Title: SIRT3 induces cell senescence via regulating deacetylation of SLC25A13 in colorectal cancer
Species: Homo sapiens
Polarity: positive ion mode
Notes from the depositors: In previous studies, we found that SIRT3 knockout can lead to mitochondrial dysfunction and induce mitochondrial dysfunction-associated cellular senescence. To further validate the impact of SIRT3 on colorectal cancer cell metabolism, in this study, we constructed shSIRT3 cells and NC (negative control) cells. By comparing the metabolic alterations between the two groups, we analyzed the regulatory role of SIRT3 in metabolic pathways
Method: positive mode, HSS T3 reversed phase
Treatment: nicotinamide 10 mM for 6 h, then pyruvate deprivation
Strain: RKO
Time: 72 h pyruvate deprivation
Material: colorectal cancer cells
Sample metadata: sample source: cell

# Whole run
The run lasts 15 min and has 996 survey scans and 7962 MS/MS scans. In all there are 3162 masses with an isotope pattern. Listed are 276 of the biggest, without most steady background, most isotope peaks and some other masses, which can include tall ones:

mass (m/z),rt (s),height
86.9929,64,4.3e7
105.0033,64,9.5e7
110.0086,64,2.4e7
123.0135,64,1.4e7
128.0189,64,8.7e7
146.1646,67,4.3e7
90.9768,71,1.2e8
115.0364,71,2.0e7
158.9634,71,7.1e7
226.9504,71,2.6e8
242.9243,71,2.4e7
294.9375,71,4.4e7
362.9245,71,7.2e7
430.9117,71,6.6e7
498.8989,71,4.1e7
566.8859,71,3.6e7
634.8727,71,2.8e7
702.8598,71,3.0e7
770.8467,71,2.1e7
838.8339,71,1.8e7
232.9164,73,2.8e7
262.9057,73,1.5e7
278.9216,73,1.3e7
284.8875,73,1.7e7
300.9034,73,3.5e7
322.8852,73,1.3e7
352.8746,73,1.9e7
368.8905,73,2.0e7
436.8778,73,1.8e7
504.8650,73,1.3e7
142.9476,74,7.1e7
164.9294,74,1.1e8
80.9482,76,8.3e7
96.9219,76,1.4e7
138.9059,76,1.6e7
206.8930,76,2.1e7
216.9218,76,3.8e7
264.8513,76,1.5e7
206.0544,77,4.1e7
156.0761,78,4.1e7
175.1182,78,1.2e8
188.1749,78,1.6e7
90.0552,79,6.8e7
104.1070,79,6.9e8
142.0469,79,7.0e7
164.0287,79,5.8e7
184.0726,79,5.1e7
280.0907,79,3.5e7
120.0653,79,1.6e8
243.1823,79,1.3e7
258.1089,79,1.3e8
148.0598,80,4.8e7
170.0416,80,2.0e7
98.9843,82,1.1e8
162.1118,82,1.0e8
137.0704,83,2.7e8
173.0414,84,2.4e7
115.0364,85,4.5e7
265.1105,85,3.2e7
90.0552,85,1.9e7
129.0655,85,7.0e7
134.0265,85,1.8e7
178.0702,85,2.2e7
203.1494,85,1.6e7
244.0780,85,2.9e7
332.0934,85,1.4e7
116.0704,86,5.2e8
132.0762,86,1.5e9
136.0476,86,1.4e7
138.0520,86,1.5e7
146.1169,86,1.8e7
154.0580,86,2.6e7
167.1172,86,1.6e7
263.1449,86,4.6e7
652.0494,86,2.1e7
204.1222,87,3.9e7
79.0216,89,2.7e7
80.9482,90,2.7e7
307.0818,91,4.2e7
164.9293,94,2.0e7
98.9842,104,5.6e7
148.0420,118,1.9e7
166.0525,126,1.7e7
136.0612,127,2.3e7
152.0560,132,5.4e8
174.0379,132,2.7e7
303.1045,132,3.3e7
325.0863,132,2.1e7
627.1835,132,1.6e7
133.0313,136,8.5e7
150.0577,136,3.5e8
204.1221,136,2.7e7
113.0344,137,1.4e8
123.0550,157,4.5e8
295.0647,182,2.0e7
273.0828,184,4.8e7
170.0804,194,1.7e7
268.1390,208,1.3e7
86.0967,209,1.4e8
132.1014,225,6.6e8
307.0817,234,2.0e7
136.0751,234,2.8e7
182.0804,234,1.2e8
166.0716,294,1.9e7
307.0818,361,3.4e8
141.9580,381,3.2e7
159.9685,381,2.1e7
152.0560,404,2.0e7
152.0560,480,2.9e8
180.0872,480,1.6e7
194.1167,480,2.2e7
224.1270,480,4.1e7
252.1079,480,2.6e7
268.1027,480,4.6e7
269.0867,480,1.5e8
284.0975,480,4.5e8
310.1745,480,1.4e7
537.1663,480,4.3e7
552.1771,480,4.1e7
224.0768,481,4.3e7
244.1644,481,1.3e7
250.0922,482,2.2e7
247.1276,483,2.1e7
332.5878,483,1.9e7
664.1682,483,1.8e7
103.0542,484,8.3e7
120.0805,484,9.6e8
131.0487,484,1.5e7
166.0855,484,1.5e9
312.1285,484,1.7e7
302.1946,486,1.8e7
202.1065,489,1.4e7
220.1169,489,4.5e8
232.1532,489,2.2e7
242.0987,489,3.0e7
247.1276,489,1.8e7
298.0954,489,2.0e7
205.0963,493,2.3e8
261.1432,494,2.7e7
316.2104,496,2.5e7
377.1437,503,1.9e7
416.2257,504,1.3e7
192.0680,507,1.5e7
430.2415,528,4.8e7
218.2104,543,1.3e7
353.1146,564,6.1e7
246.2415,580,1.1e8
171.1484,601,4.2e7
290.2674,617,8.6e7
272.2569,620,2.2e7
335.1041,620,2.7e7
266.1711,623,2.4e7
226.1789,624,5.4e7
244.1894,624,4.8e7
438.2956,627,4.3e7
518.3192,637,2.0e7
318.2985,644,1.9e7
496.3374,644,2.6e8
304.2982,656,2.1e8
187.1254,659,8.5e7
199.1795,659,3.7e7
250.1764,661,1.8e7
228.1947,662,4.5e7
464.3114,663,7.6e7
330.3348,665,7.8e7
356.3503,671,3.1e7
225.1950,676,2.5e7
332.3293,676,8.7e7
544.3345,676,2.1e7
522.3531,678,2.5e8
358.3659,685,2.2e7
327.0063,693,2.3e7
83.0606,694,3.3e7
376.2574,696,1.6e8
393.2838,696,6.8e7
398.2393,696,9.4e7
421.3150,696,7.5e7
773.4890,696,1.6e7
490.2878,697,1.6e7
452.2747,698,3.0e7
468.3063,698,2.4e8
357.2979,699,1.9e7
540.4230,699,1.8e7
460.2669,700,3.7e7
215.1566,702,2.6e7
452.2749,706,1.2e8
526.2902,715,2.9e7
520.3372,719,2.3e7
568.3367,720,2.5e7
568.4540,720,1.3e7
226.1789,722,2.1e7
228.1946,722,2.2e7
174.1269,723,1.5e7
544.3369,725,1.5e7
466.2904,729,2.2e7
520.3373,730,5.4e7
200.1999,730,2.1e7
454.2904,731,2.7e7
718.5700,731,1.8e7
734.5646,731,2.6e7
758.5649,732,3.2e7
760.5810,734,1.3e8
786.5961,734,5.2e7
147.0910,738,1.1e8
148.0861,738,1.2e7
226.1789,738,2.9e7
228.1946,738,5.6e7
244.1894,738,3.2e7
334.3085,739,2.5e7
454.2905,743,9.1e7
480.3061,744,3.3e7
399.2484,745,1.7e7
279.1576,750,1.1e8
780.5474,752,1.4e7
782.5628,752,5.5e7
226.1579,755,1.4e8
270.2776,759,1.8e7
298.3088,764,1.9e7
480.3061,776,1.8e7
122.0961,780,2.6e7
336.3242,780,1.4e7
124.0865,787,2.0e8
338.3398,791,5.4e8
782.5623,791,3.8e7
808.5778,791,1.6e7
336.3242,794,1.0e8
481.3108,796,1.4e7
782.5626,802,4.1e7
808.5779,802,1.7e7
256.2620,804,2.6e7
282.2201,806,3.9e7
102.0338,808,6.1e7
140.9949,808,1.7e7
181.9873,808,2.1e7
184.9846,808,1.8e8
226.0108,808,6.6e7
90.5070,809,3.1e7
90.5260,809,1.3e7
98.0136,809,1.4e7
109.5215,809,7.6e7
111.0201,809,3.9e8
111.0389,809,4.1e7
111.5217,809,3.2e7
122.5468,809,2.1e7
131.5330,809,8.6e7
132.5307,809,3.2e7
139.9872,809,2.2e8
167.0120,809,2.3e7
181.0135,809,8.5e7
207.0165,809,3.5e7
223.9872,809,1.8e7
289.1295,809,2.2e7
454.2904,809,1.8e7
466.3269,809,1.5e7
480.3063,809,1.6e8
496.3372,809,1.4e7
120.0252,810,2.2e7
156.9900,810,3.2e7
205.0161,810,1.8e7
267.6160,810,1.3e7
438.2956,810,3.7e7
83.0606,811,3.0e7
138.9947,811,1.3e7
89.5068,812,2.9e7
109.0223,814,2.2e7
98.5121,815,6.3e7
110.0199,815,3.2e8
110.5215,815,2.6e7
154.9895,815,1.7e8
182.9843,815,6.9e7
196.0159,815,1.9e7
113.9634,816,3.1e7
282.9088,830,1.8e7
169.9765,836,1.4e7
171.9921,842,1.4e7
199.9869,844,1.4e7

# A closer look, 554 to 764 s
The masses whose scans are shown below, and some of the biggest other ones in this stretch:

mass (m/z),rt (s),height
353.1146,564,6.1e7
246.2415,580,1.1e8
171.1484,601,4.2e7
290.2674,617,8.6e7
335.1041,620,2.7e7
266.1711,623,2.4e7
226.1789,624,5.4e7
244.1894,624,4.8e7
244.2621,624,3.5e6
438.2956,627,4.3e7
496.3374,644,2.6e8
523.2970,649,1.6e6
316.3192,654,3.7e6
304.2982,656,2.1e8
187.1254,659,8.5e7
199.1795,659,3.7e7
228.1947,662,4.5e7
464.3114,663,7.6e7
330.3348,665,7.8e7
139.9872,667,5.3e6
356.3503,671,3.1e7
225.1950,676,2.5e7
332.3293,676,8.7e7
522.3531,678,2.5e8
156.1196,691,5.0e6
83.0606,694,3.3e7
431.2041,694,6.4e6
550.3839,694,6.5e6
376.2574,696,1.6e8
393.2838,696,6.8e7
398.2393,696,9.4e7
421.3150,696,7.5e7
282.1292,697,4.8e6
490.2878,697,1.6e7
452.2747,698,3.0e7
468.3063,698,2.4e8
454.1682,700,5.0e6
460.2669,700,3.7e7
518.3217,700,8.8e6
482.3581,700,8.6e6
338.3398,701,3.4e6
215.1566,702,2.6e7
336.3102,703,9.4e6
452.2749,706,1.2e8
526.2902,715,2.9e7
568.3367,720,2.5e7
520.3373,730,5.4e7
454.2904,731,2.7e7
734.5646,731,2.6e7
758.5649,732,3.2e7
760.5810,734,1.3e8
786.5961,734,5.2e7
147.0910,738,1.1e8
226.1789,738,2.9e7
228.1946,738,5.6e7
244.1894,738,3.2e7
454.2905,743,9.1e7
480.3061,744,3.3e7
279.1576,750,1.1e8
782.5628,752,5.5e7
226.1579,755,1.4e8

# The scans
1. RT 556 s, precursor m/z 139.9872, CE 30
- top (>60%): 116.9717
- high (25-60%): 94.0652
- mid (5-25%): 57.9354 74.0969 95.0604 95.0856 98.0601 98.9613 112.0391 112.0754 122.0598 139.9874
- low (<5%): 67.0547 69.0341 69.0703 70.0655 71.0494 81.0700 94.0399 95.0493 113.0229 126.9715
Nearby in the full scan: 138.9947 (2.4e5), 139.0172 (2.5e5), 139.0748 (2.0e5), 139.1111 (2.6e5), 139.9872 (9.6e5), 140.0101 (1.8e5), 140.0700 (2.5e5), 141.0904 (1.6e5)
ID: No confident match or formula.

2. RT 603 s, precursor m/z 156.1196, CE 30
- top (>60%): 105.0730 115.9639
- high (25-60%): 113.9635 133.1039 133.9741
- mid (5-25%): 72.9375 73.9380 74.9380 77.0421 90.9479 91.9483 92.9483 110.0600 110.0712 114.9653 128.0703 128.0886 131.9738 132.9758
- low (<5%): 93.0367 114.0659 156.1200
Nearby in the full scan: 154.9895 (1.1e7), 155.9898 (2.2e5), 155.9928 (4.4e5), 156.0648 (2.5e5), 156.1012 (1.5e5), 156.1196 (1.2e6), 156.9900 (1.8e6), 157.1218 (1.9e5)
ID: No confident match or formula. The spectrum may be mixed.

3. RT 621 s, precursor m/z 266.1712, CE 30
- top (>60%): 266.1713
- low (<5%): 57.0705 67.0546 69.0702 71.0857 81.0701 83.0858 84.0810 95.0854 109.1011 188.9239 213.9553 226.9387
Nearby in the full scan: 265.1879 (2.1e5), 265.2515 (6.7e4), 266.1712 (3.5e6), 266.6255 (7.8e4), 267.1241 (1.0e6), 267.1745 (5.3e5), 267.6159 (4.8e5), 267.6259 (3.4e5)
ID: Ion C13H25NNaO3+, likely [M+Na]+ of C13H25NO3; structure open. Estimated probability 0.92. Likely class: Fatty Acyls. This ion alone may not settle the call.
Assigned peaks: 57.0705 C4H9+ | 67.0546 C5H7+ | 69.0702 C5H9+ | 71.0857 C5H11+ | 81.0701 C6H9+ | 83.0858 C6H11+ | 84.0810 C5H10N+ | 95.0854 C7H11+ | 109.1011 C8H13+ | 266.1713 C13H25NNaO3+ precursor

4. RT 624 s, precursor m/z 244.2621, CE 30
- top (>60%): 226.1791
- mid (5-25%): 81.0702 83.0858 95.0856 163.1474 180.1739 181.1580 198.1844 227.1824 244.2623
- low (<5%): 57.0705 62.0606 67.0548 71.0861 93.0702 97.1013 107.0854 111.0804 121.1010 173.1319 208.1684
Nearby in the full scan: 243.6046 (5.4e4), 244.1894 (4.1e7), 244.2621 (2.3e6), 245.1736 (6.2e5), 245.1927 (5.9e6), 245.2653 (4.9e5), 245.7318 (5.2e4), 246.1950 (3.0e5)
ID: Ion formula C15H34NO+; adduct and structure open. A better scan would help confirm this. Some main peaks are unassigned, so the spectrum may be mixed. The spectrum may be mixed.

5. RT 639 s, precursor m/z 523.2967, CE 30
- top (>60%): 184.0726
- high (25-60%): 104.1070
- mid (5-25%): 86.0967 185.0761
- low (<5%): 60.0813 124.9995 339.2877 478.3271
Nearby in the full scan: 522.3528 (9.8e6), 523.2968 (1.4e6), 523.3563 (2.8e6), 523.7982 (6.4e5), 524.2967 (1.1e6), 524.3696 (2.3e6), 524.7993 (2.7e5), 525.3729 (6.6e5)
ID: Small ions: 104.1070 C5H14NO+, 86.0967 C5H12N+. Commonly read as 104.1070 (choline), though other structures fit. The spectrum may be mixed.

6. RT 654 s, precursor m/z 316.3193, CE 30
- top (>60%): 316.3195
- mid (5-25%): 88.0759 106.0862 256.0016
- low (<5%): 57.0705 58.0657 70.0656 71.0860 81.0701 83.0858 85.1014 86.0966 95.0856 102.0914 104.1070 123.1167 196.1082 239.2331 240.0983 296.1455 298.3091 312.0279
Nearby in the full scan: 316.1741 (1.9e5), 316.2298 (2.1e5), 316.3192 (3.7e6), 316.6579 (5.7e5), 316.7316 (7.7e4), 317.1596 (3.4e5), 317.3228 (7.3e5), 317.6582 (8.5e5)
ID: Ion formula C19H42NO2+; adduct and structure open. Estimated probability 0.99. Likely class: Fatty Acyls.
Assigned peaks: 57.0705 C4H9+ | 71.0860 C5H11+ | 81.0701 C6H9+ | 83.0858 C6H11+ | 85.1014 C6H13+ | 95.0856 C7H11+ | 123.1167 C9H15+ | 298.3091 C19H40NO+ (H2O lost) | 316.3195 C19H42NO2+ precursor

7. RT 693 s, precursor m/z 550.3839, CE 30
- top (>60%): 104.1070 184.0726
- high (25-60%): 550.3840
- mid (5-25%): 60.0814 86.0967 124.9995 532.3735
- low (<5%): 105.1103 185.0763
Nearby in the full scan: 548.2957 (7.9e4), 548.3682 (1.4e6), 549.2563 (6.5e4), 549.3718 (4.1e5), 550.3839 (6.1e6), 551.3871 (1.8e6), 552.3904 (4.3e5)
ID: Level 3: LPC 20:1 | C28H56NO7P | [M+H]+. The chain is known only by its carbons and double bonds.
Assigned peaks: 60.0814 C3H10N+ | 86.0967 C5H12N+ | 104.1070 C5H14NO+ | 124.9995 C2H6O4P+ | 184.0726 C5H15NO4P+ | 532.3735 C28H55NO6P+ (H2O lost) | 550.3840 C28H57NO7P+ precursor

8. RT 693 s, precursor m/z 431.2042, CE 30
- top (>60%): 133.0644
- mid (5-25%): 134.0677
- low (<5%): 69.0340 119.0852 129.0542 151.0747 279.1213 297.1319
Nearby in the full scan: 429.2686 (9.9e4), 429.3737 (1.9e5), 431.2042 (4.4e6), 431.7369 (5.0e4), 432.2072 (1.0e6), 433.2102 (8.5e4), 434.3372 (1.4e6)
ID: Ion C24H31O7+, likely [M+H]+ of C24H30O7; structure open. Estimated probability 0.92. Likely class: Benzene and substituted derivatives.
Assigned peaks: 133.0644 C9H9O+ | 279.1213 C15H19O5+

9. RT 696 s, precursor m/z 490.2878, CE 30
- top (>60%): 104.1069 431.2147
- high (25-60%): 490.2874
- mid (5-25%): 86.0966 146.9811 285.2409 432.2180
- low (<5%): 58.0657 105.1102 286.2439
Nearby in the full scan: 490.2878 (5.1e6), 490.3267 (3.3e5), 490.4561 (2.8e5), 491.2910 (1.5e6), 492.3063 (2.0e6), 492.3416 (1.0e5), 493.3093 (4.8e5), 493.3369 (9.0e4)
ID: [M+Na]+ of LPC 14:0, C22H46NO7P; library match, given at the level the spectrum supports. The spectrum gives chain length, not branching or attachment site. Class: lysophosphatidylcholine.
Assigned peaks: 86.0966 C5H12N+ | 104.1069 C5H14NO+ | 146.9811 C2H5NaO4P+ | 490.2874 C22H46NNaO7P+ precursor

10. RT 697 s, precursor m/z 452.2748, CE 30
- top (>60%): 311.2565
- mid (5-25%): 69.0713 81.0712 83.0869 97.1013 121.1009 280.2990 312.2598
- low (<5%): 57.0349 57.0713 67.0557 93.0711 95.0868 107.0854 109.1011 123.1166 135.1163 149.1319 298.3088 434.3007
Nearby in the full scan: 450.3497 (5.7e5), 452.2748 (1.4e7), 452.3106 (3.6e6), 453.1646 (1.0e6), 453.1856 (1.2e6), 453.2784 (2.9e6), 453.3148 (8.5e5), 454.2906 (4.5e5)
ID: [M+H]+ of LPE 16:1, C21H42NO7P (rule-based lipid annotation).
Assigned peaks: 97.1013 C7H13+ | 121.1009 C9H13+ | 135.1163 C10H15+ | 280.2990 C19H38N+ | 311.2565 C19H35O3+

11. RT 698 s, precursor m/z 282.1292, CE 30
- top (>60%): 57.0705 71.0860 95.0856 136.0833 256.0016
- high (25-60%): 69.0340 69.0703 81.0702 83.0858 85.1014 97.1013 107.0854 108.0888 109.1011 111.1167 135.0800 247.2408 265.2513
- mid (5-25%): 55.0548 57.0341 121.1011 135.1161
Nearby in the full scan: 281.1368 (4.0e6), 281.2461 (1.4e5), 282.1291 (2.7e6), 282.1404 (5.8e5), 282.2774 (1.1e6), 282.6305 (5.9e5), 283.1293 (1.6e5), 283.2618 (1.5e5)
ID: Small ions: 121.1011 C9H13+, 111.1167 C8H15+, 109.1011 C8H13+, 107.0854 C8H11+, 95.0856 C7H11+, 85.1014 C6H13+, 83.0858 C6H11+, 81.0702 C6H9+, 71.0860 C5H11+, 69.0703 C5H9+, 69.0340 C4H5O+.

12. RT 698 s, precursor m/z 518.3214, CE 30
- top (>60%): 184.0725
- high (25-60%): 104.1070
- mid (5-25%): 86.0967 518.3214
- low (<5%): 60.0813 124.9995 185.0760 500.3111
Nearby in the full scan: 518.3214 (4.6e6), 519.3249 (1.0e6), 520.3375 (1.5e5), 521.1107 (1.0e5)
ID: [M+H]+ of LPC 18:3, C26H48NO7P (rule-based lipid annotation).
Assigned peaks: 86.0967 C5H12N+ | 104.1070 C5H14NO+ | 124.9995 C2H6O4P+ | 184.0725 C5H15NO4P+ | 518.3214 C26H49NO7P+ precursor

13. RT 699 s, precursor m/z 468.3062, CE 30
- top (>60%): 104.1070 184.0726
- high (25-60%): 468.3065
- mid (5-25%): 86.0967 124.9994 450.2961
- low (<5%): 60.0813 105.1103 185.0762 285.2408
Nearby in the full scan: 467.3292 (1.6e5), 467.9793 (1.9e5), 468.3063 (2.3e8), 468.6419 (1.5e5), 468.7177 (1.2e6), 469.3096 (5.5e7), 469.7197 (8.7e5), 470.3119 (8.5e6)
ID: Comes out with scan 9, and the two masses fit one molecule, C22H46NO7P, as [M+Na]+ there and [M+H]+ here. Level 3: LPC 14:0 | C22H46NO7P | [M+H]+.
Assigned peaks: 60.0813 C3H10N+ | 86.0967 C5H12N+ | 104.1070 C5H14NO+ | 124.9994 C2H6O4P+ | 184.0726 C5H15NO4P+ | 450.2961 C22H45NO6P+ (H2O lost) | 468.3065 C22H47NO7P+ precursor

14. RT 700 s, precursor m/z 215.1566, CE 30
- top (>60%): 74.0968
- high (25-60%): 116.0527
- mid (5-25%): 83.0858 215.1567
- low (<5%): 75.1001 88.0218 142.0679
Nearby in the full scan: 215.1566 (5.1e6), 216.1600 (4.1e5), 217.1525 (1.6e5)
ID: [M+H]+ of C11H22N2S, probably 3-cyclohexyl-1,1-diethylthiourea, CCN(CC)C(=S)NC1CCCCC1. Estimated probability 0.77. Likely class: Thioureas.
Structure candidates for C11H22N2S [M+H]+, most likely first: 3-cyclohexyl-1,1-diethylthiourea, CCN(CC)C(=S)NC1CCCCC1, p=0.77 | something else, p=0.23
Assigned peaks: 74.0968 C4H12N+ | 83.0858 C6H11+ | 88.0218 C3H6NS+ | 116.0527 C5H10NS+ (C6H13N lost) | 215.1567 C11H23N2S+ precursor

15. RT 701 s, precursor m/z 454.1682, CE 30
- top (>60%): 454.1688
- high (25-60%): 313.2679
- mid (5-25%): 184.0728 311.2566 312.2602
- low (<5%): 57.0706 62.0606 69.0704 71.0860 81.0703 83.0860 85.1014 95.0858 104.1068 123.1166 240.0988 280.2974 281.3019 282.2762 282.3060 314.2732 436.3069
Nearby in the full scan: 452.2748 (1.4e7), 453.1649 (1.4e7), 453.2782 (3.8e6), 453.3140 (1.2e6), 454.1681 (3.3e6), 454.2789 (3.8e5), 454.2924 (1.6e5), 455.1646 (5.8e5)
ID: Small ions: 123.1166 C9H15+, 104.1068 C5H14NO+, 95.0858 C7H11+, 85.1014 C6H13+, 83.0860 C6H11+, 81.0703 C6H9+, 71.0860 C5H11+, 69.0704 C5H9+.

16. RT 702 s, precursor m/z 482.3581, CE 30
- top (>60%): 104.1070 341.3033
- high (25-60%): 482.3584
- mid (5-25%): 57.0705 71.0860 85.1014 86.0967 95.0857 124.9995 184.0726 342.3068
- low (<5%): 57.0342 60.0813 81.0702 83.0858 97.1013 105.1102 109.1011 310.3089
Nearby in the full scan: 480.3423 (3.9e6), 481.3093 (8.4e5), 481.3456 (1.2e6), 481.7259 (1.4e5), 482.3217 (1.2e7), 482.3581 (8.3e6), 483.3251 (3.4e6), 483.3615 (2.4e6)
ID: A weak lead: LPC O-16:0, C24H52NO6P, [M+H]+. Estimated probability 0.62. The spectrum may be mixed.
Assigned peaks: 57.0705 C4H9+ | 60.0813 C3H10N+ | 71.0860 C5H11+ | 85.1014 C6H13+ | 86.0967 C5H12N+ | 95.0857 C7H11+ | 104.1070 C5H14NO+ | 124.9995 C2H6O4P+ | 184.0726 C5H15NO4P+ | 341.3033 C21H41O3+ | 482.3584 C24H53NO6P+ precursor

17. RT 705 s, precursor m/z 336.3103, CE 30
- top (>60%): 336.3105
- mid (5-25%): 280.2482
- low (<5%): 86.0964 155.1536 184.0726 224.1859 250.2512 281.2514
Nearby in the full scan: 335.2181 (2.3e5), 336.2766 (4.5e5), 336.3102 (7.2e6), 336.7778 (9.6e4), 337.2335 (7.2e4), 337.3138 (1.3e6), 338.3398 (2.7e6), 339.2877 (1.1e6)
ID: Neutral losses: C4H8 to 280.2482. Small ions: 155.1536 C9H19N2+, 86.0964 C5H12N+.

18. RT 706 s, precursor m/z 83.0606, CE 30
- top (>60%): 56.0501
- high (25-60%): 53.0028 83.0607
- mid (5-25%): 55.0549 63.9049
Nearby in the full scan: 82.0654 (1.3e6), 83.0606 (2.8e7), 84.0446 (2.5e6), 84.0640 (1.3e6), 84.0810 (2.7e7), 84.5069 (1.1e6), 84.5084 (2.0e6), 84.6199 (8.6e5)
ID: Ion C4H7N2+, likely [M+H]+ of C4H6N2; structure open. Estimated probability 0.73.
Structure candidates for C4H6N2 [M+H]+, most likely first: Fomepizole, Cc1cn[nH]c1, p=0.23 | 4-methylimidazole, Cc1cnc[nH]1, p=0.06 | 1-Methylimidazole, Cn1ccnc1, p=0.05 | 2-Methylimidazole, Cc1ncc[nH]1, p=0.04 | something else, p=0.62
Assigned peaks: 56.0501 C3H6N+ (HCN lost) | 83.0607 C4H7N2+ precursor

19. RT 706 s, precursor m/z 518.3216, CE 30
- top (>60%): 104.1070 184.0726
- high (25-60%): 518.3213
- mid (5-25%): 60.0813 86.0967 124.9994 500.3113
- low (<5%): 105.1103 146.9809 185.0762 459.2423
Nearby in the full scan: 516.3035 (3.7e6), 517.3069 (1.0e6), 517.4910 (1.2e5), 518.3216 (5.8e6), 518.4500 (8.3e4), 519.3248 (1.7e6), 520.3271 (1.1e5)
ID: Ion C26H49NO7P+, likely [M+H]+ of C26H48NO7P; structure open. Estimated probability 0.90. Likely class: Glycerophospholipids.
Assigned peaks: 60.0813 C3H10N+ | 86.0967 C5H12N+ | 104.1070 C5H14NO+ | 124.9994 C2H6O4P+ | 184.0726 C5H15NO4P+ | 500.3113 C26H47NO6P+ (H2O lost) | 518.3213 C26H49NO7P+ precursor

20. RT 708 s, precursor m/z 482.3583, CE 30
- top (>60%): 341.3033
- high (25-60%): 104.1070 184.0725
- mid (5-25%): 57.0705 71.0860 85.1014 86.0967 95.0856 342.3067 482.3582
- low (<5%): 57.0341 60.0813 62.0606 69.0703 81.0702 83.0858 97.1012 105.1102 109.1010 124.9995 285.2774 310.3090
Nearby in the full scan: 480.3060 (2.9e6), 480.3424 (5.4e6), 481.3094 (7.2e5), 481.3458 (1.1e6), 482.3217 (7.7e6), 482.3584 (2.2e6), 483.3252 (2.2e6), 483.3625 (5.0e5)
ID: Ion formula C24H53NO6P+; adduct and structure open. The spectrum may be mixed.

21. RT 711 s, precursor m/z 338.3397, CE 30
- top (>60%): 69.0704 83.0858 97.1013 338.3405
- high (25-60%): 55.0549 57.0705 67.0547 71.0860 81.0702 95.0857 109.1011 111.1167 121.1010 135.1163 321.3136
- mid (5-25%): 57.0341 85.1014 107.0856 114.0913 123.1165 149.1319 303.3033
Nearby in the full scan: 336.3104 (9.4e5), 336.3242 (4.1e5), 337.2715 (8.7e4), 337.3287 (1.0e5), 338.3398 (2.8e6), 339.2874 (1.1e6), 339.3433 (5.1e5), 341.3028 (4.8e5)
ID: Ion C22H44NO+, likely [M+H]+ of C22H43NO; structure open. Estimated probability 0.94. Likely class: Fatty Acyls.
Assigned peaks: 55.0549 C4H7+ | 57.0341 C3H5O+ | 57.0705 C4H9+ | 67.0547 C5H7+ | 69.0704 C5H9+ | 71.0860 C5H11+ | 81.0702 C6H9+ | 83.0858 C6H11+ | 85.1014 C6H13+ | 95.0857 C7H11+ | 97.1013 C7H13+ | 107.0856 C8H11+ | 109.1011 C8H13+ | 111.1167 C8H15+ | 114.0913 C6H12NO+ | 121.1010 C9H13+ | 123.1165 C9H15+ | 135.1163 C10H15+ | 149.1319 C11H17+ | 303.3033 C22H39+ (H2O + NH3 lost) | 321.3136 C22H41O+ (NH3 lost) | 338.3405 C22H44NO+ precursor

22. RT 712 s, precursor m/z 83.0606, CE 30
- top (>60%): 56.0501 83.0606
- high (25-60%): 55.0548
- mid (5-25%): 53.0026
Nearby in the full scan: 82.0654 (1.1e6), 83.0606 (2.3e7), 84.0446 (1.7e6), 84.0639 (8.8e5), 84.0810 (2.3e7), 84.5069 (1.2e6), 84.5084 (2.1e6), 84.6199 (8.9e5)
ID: Ion C4H7N2+, likely [M+H]+ of C4H6N2; structure open. Estimated probability 0.73.
Structure candidates for C4H6N2 [M+H]+, most likely first: Fomepizole, Cc1cn[nH]c1, p=0.23 | 4-methylimidazole, Cc1cnc[nH]1, p=0.06 | 1-Methylimidazole, Cn1ccnc1, p=0.05 | 2-Methylimidazole, Cc1ncc[nH]1, p=0.04 | something else, p=0.62
Assigned peaks: 56.0501 C3H6N+ (HCN lost) | 83.0606 C4H7N2+ precursor

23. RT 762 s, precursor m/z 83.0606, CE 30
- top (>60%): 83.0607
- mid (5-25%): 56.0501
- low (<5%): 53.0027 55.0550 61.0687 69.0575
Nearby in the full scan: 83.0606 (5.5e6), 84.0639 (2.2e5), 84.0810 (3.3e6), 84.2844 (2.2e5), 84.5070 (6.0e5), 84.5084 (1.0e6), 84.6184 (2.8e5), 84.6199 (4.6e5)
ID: Ion C4H7N2+, likely [M+H]+ of C4H6N2; structure open. Estimated probability 0.72.
Structure candidates for C4H6N2 [M+H]+, most likely first: Fomepizole, Cc1cn[nH]c1, p=0.23 | 4-methylimidazole, Cc1cnc[nH]1, p=0.06 | 1-Methylimidazole, Cn1ccnc1, p=0.05 | 2-Methylimidazole, Cc1ncc[nH]1, p=0.04 | something else, p=0.62
Assigned peaks: 56.0501 C3H6N+ (HCN lost) | 83.0607 C4H7N2+ precursor

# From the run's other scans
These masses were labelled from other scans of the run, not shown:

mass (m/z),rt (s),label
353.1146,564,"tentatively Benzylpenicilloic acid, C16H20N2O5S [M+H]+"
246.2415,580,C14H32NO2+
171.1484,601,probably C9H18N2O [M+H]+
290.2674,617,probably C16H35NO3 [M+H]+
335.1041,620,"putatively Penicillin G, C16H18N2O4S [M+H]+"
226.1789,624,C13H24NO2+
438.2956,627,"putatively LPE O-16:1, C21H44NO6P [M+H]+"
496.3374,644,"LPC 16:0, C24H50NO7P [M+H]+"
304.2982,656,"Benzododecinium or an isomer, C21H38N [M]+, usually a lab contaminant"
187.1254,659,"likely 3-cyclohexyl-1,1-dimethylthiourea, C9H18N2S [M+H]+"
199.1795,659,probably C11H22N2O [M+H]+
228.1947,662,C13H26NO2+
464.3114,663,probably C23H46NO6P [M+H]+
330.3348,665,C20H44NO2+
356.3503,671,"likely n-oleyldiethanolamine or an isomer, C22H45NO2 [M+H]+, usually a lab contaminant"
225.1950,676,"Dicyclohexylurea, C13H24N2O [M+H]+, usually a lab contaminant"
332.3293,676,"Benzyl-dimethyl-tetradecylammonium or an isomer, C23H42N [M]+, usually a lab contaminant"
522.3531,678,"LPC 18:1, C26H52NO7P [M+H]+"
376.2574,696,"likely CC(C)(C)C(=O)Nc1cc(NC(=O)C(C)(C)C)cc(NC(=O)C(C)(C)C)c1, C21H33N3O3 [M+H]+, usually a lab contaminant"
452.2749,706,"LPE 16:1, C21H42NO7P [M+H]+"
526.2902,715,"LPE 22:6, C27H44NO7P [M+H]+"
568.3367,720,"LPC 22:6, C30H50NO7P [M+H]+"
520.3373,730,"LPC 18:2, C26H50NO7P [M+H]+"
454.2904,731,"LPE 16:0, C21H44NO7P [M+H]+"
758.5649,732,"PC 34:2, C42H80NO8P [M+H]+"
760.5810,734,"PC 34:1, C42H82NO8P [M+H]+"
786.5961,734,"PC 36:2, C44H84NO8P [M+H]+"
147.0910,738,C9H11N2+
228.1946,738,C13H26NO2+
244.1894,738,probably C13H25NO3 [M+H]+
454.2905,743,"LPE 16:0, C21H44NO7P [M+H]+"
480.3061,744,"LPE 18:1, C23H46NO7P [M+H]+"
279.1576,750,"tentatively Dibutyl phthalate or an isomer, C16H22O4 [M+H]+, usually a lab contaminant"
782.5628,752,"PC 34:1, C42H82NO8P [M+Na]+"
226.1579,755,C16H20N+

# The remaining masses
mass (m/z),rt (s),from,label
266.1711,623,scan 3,probably C13H25NO3 [M+Na]+
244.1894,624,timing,probably [M+H]+ of the molecule that gives 266.1711 (C13H25NO3)
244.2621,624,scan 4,probably C15H34NO+ (the spectrum may be mixed)
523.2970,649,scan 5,no label
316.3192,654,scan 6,C19H42NO2+
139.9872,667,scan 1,no label
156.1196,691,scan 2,no label
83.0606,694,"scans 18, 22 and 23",probably C4H6N2 [M+H]+
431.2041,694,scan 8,probably C24H30O7 [M+H]+
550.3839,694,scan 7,"LPC 20:1, C28H56NO7P [M+H]+"
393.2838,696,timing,"probably [M+NH4]+ of the molecule that gives 376.2574 (C21H33N3O3), usually a lab contaminant"
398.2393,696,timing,"probably [M+Na]+ of the molecule that gives 376.2574 (C21H33N3O3), usually a lab contaminant"
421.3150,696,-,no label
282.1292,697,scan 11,no label
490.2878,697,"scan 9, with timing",probably [M+Na]+ of the molecule that gives 468.3063 (LPC 14:0)
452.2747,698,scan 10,"LPE 16:1, C21H42NO7P [M+H]+"
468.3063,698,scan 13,"LPC 14:0, C22H46NO7P [M+H]+"
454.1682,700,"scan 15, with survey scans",probably an isotope peak of 453.1649
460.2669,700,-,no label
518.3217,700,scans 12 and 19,"LPC 18:3, C26H48NO7P [M+H]+"
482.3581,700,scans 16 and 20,"tentatively LPC O-16:0, C24H52NO6P [M+H]+ (the spectrum may be mixed)"
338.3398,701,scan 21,probably C22H43NO [M+H]+
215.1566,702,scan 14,"likely 3-cyclohexyl-1,1-diethylthiourea, C11H22N2S [M+H]+, usually a lab contaminant"
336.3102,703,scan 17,no label
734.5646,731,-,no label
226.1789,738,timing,probably [M+H-H2O]+ of the molecule that gives 244.1894 (C13H25NO3)

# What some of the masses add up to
- At 623 s, 2 masses probably come from one molecule, C13H25NO3: 266.1711 [M+Na]+ and 244.1894 [M+H]+.
- At 696 s, 3 masses probably come from one molecule, likely CC(C)(C)C(=O)Nc1cc(NC(=O)C(C)(C)C)cc(NC(=O)C(C)(C)C)c1 (C21H33N3O3), usually a lab contaminant: 376.2574 [M+H]+, 398.2393 [M+Na]+ and 393.2838 [M+NH4]+.
- At 698 s, 2 masses probably come from one molecule, LPC 14:0 (C22H46NO7P): 468.3063 [M+H]+ and 490.2878 [M+Na]+.
- At 738 s, 2 masses probably come from one molecule, C13H25NO3: 244.1894 [M+H]+ and 226.1789 [M+H-H2O]+.